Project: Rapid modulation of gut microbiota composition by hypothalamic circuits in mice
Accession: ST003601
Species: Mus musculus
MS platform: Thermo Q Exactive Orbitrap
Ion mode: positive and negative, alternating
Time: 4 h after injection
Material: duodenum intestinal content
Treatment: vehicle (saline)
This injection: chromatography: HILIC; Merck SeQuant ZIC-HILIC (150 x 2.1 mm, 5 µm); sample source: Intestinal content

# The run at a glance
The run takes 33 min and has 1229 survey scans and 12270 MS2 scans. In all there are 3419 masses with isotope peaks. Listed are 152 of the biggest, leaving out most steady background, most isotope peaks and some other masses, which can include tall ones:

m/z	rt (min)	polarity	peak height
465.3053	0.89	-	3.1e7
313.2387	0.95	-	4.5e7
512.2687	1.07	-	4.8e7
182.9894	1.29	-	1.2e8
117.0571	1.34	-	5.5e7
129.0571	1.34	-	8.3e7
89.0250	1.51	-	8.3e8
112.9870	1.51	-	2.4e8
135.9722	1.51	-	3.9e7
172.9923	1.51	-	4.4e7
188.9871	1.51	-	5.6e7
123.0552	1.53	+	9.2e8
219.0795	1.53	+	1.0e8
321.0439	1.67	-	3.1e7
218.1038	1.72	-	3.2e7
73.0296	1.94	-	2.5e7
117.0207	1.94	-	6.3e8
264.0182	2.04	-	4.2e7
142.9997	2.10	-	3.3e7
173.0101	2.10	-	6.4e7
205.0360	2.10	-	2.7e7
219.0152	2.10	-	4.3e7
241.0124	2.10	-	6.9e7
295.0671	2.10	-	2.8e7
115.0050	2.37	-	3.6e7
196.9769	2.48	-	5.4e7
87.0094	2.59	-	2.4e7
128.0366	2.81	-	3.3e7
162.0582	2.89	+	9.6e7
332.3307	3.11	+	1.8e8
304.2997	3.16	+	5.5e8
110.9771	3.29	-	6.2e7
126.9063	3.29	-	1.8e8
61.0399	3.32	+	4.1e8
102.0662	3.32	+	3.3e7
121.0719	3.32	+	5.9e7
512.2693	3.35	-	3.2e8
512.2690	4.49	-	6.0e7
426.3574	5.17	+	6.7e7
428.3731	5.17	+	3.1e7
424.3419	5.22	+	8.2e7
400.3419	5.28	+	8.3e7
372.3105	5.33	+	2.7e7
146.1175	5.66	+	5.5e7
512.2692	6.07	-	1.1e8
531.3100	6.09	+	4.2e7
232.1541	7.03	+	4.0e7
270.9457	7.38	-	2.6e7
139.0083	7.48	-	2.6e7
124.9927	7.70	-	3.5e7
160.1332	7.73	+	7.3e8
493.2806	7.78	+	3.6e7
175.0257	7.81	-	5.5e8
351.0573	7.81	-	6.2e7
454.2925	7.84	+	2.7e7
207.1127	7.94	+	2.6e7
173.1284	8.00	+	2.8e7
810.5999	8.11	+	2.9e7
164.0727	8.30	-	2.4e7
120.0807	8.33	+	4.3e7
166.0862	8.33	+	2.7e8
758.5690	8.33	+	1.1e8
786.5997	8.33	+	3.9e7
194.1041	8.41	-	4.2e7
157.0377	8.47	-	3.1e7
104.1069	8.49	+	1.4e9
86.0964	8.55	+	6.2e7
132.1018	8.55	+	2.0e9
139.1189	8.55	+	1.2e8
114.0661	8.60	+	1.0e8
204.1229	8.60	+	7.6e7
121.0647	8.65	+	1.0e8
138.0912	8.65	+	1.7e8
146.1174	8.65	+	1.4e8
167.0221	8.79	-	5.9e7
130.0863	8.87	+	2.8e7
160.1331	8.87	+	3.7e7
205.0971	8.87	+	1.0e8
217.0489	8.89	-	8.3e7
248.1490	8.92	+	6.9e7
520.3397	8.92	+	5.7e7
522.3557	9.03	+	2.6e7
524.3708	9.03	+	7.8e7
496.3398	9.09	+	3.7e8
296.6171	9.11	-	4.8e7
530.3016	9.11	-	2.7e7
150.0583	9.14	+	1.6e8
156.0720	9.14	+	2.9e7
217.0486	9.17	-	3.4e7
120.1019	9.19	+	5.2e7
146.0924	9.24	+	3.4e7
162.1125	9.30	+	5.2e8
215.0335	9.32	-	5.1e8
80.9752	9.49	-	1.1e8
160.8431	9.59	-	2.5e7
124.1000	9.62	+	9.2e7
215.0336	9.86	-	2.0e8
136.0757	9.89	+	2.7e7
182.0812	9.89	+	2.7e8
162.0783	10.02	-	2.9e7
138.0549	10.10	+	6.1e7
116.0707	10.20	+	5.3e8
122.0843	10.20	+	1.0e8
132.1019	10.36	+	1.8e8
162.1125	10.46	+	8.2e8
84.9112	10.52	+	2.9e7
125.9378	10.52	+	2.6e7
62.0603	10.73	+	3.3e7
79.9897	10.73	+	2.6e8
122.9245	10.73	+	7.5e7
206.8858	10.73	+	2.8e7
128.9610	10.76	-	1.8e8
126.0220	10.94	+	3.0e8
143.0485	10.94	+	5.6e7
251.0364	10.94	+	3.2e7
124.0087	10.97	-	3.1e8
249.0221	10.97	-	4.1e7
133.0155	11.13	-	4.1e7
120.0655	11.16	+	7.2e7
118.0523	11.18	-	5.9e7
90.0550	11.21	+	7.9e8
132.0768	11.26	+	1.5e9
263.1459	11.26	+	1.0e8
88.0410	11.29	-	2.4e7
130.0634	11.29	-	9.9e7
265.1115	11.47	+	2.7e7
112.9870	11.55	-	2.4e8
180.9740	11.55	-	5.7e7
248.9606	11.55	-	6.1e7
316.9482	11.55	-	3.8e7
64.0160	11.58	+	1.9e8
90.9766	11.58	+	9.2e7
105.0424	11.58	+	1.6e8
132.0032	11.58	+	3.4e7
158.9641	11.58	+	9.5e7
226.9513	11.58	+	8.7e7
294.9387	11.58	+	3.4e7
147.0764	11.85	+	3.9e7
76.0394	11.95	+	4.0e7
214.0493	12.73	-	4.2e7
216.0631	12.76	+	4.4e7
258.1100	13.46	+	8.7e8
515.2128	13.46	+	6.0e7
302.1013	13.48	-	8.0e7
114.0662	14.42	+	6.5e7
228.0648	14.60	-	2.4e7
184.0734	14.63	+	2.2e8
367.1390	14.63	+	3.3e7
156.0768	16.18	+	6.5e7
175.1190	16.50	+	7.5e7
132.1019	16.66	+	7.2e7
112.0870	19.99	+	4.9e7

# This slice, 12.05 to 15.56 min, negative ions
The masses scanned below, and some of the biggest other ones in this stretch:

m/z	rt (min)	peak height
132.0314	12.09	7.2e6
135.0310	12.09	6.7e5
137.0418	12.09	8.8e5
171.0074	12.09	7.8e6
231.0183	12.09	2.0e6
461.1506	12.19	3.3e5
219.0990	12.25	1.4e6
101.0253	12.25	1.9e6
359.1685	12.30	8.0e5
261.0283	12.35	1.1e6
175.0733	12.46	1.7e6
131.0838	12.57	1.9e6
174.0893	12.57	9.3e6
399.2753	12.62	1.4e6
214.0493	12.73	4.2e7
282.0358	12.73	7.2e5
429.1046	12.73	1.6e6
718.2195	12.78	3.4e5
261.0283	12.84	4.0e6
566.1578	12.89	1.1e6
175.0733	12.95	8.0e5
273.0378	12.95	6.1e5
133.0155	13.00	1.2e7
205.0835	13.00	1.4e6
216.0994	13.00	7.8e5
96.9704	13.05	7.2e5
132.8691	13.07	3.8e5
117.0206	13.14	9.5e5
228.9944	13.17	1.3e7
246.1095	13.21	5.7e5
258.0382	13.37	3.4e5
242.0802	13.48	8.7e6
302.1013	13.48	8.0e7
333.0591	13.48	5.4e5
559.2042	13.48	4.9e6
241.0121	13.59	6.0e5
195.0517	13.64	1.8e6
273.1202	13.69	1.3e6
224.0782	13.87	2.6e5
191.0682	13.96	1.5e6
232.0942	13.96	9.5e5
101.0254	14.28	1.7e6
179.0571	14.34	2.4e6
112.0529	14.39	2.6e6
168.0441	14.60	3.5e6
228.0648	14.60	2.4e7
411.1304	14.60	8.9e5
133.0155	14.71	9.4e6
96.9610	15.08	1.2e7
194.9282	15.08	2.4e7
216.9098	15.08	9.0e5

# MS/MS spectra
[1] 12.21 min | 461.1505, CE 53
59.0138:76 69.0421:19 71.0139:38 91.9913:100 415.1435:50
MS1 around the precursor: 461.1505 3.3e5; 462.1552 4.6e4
Fragments with one fitting formula: 71.0139 C3H3O2-, 59.0138 C2H3O2-.

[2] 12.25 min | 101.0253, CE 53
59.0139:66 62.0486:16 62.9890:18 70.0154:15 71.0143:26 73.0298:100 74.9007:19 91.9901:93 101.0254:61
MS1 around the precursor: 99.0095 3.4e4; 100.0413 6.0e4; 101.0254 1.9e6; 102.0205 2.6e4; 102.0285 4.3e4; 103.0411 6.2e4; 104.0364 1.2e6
Mass differences fit CO to 73.0298, CH2O to 71.0143, C2H2O to 59.0139. Fragments with one fitting formula: 73.0298 C3H5O2-, 71.0143 C3H3O2-, 59.0139 C2H3O2-.

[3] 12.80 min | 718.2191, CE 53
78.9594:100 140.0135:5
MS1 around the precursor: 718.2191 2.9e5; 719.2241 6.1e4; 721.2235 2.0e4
No confident match or formula.

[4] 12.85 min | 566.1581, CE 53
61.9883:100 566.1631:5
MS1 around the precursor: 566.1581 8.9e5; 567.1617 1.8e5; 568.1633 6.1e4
No annotation.

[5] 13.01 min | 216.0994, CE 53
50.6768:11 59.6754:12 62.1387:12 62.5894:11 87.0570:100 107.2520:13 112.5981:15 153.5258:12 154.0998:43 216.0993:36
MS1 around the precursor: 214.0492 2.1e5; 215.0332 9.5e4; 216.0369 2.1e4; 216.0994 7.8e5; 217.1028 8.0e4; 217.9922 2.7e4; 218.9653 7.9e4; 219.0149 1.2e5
Composition C8H14N3O4-; not identified further. A better scan would help confirm this.

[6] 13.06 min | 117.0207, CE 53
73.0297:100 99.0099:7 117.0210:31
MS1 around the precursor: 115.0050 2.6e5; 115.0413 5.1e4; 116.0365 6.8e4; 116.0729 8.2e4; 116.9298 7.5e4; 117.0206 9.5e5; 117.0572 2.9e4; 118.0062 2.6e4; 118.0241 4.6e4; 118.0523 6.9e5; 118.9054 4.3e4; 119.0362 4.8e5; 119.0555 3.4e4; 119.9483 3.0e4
Composition C5HN4-; not identified further. Another ion of the same compound would help confirm this.

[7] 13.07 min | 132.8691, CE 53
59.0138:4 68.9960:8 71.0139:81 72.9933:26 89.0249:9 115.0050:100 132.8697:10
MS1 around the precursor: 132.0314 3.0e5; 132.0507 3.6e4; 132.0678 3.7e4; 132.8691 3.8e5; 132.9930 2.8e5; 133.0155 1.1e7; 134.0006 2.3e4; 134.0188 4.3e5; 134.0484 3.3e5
No annotation. The spectrum may be mixed.

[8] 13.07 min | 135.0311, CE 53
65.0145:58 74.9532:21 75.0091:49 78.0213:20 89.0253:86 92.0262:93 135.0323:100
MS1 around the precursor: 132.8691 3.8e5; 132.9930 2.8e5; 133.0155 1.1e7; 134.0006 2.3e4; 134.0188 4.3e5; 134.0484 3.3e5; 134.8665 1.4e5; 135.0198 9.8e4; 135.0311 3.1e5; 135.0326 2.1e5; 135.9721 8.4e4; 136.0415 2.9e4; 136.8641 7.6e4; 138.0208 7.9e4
Composition C5H3N4O-; not identified further. The spectrum may be mixed.

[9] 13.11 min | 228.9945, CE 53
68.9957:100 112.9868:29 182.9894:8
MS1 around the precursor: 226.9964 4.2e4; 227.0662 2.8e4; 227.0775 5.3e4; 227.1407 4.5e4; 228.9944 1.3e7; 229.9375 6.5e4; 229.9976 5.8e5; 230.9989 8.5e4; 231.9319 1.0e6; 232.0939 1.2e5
Tentative composition C4H3F6O4-.
Peak formulas, by exact mass: 182.9894 C3HF6O2- loss of CH2O2; 68.9957 CF3-

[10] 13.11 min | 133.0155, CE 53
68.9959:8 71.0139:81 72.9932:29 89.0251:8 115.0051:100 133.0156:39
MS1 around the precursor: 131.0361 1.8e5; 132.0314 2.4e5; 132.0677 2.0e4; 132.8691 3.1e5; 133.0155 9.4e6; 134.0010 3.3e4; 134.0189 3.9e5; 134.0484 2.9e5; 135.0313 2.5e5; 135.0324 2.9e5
Tentative composition C5HN4O-. A better scan would help confirm this.

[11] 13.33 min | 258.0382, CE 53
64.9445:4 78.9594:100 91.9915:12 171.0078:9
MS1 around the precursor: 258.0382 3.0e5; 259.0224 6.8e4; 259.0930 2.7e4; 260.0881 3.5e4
Composition C6H13NO8P-; not identified further.
Peak formulas, by exact mass: 78.9594 O3P-
Possible structures for C6H14NO8P [M-H]- (probability): Glucosamine-1P, NC1C(OP(=O)(O)O)OC(CO)C(O)C1O (14%); glycero-3-phosphoserine, NC(COP(=O)(O)OCC(O)CO)C(=O)O (12%); none of these (74%)

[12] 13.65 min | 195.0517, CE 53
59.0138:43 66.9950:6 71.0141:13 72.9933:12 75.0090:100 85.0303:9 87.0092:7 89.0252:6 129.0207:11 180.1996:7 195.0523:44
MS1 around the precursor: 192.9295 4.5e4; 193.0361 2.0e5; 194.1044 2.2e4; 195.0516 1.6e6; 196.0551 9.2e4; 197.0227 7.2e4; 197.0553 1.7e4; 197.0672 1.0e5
C6H12O7, [M-H]-: Gluconic acid or an isomer (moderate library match). O=C(O)C(O)C(O)C(O)C(O)CO.
Peak formulas, by exact mass: 195.0523 precursor; 89.0252 C3H5O3-; 87.0092 C3H3O3-; 85.0303 C4H5O2-; 75.0090 C2H3O3-; 72.9933 C2HO3-; 71.0141 C3H3O2-; 59.0138 C2H3O2-

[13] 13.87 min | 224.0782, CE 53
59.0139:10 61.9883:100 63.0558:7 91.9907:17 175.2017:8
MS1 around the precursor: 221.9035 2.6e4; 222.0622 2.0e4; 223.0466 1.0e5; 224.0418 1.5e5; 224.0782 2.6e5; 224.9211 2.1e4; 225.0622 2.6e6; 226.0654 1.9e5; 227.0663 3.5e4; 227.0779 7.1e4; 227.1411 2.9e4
Tentative composition C7H14NO7-.
Peak formulas, by exact mass: 59.0139 C2H3O2-

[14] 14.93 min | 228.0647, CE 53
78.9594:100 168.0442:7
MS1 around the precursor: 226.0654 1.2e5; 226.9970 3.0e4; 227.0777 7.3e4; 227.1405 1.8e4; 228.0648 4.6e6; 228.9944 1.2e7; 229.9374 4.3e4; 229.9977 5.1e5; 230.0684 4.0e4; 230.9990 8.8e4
Likely Phosphocholine, C[N+](C)(C)CCOP(=O)([O-])O (C5H14NO4P, [M+HCOO]-).
Peak formulas, by exact mass: 168.0442 C4H11NO4P- from *[N+](C)(C)CCOP(=O)([O-])O; 78.9594 O3P- metaphosphate
Possible structures (probability): Phosphocholine, C[N+](C)(C)CCOP(=O)([O-])O as [M+HCOO]- (86%); Demanyl phosphate, CN(C)CCOP(=O)(O)O as [M+CH3COO]- (3%); none of these (11%)

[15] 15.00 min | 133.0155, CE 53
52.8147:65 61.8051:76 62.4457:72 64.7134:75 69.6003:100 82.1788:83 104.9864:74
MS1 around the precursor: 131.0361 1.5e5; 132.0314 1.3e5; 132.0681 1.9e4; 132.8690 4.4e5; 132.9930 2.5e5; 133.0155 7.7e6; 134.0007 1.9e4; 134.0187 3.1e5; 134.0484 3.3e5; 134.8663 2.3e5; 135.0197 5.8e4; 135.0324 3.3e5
Tentative composition C5HN4O-. A better scan would help confirm this. Much of the strong signal is not assigned to this ion.

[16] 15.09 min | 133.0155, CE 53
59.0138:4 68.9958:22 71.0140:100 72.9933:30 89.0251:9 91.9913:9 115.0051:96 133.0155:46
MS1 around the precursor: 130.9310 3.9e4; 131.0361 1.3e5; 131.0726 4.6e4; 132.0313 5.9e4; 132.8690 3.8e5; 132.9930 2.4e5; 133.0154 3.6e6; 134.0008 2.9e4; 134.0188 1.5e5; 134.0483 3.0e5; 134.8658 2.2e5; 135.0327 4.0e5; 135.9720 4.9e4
Tentative composition C5HN4O-. A better scan would help confirm this.

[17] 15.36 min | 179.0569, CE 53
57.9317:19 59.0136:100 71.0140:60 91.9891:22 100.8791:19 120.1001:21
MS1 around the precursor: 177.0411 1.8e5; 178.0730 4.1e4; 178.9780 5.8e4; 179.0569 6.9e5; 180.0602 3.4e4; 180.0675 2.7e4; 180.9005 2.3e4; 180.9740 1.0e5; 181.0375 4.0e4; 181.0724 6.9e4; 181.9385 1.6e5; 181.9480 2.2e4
Fragments with one fitting formula: 71.0140 C3H3O2-, 59.0136 C2H3O2-. Tentative formulas, best first: C7H7N4O2- 0.26.

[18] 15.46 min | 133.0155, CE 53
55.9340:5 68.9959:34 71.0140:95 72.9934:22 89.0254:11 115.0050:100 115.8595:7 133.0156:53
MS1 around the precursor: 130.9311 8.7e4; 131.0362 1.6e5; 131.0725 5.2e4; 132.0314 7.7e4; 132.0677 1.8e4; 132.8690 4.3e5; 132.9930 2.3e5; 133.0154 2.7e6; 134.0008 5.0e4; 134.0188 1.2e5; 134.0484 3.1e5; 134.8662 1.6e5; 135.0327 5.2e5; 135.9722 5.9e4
Tentative composition C5HN4O-. A better scan would help confirm this.

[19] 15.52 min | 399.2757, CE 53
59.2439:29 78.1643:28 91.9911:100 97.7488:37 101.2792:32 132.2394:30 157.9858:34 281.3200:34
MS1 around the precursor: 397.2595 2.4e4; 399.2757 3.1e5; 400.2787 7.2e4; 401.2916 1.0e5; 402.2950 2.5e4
Tentative composition C22H39O6-. A better scan would help confirm this. Much of the strong signal is not assigned to this ion.

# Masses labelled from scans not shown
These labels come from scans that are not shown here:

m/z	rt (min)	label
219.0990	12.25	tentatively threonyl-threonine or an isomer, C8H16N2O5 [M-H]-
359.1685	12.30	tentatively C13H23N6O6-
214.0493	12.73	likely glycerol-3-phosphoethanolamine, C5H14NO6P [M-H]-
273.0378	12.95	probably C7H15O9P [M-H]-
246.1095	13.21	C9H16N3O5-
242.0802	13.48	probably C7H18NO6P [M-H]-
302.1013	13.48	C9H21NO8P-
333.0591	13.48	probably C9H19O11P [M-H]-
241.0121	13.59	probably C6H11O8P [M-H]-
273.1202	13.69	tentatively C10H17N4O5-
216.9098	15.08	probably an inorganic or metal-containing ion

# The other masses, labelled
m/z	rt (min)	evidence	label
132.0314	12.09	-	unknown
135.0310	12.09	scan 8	probably C5H3N4O- (the spectrum may be mixed)
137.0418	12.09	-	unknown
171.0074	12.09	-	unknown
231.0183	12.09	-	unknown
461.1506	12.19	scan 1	unknown
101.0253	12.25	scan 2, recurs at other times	unknown (perhaps background, or a peak's tail)
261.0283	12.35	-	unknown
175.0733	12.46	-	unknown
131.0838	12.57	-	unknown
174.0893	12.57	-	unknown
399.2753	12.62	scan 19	tentatively C22H39O6- (the spectrum may be mixed)
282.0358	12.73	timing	probably [M-H+HCOONa]- of the molecule that gives 214.0493 (likely glycerol-3-phosphoethanolamine)
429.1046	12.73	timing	probably [2M-H]- of the molecule that gives 214.0493 (likely glycerol-3-phosphoethanolamine)
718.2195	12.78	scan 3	unknown
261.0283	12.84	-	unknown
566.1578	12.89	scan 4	unknown
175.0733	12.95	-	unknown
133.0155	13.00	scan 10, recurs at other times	tentatively C5HN4O- (perhaps background, or a peak's tail)
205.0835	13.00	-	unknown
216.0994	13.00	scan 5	probably C8H14N3O4-
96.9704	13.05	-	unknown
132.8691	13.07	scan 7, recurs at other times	unknown (perhaps background, or a peak's tail)
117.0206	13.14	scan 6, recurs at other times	probably C5HN4- (perhaps background, or a peak's tail)
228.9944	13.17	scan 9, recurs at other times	tentatively C4H3F6O4- (perhaps background, or a peak's tail)
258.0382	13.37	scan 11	C6H13NO8P-
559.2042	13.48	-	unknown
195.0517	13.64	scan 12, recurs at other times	tentatively Gluconic acid or an isomer, C6H12O7 [M-H]- (perhaps background, or a peak's tail)
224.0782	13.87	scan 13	tentatively C7H14NO7-
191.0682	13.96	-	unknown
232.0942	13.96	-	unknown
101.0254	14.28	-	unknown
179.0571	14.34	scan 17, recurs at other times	unknown (perhaps background, or a peak's tail)
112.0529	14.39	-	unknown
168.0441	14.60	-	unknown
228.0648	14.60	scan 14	likely Phosphocholine, C5H14NO4P [M+HCOO]-
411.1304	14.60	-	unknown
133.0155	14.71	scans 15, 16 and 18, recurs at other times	tentatively C5HN4O- (the spectrum may be mixed) (perhaps background, or a peak's tail)
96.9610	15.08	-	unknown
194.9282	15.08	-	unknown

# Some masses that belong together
- At 12.73 min, 3 masses probably come from one molecule, likely glycerol-3-phosphoethanolamine (C5H14NO6P): 214.0493 [M-H]-, 282.0358 [M-H+HCOONa]- and 429.1046 [2M-H]-.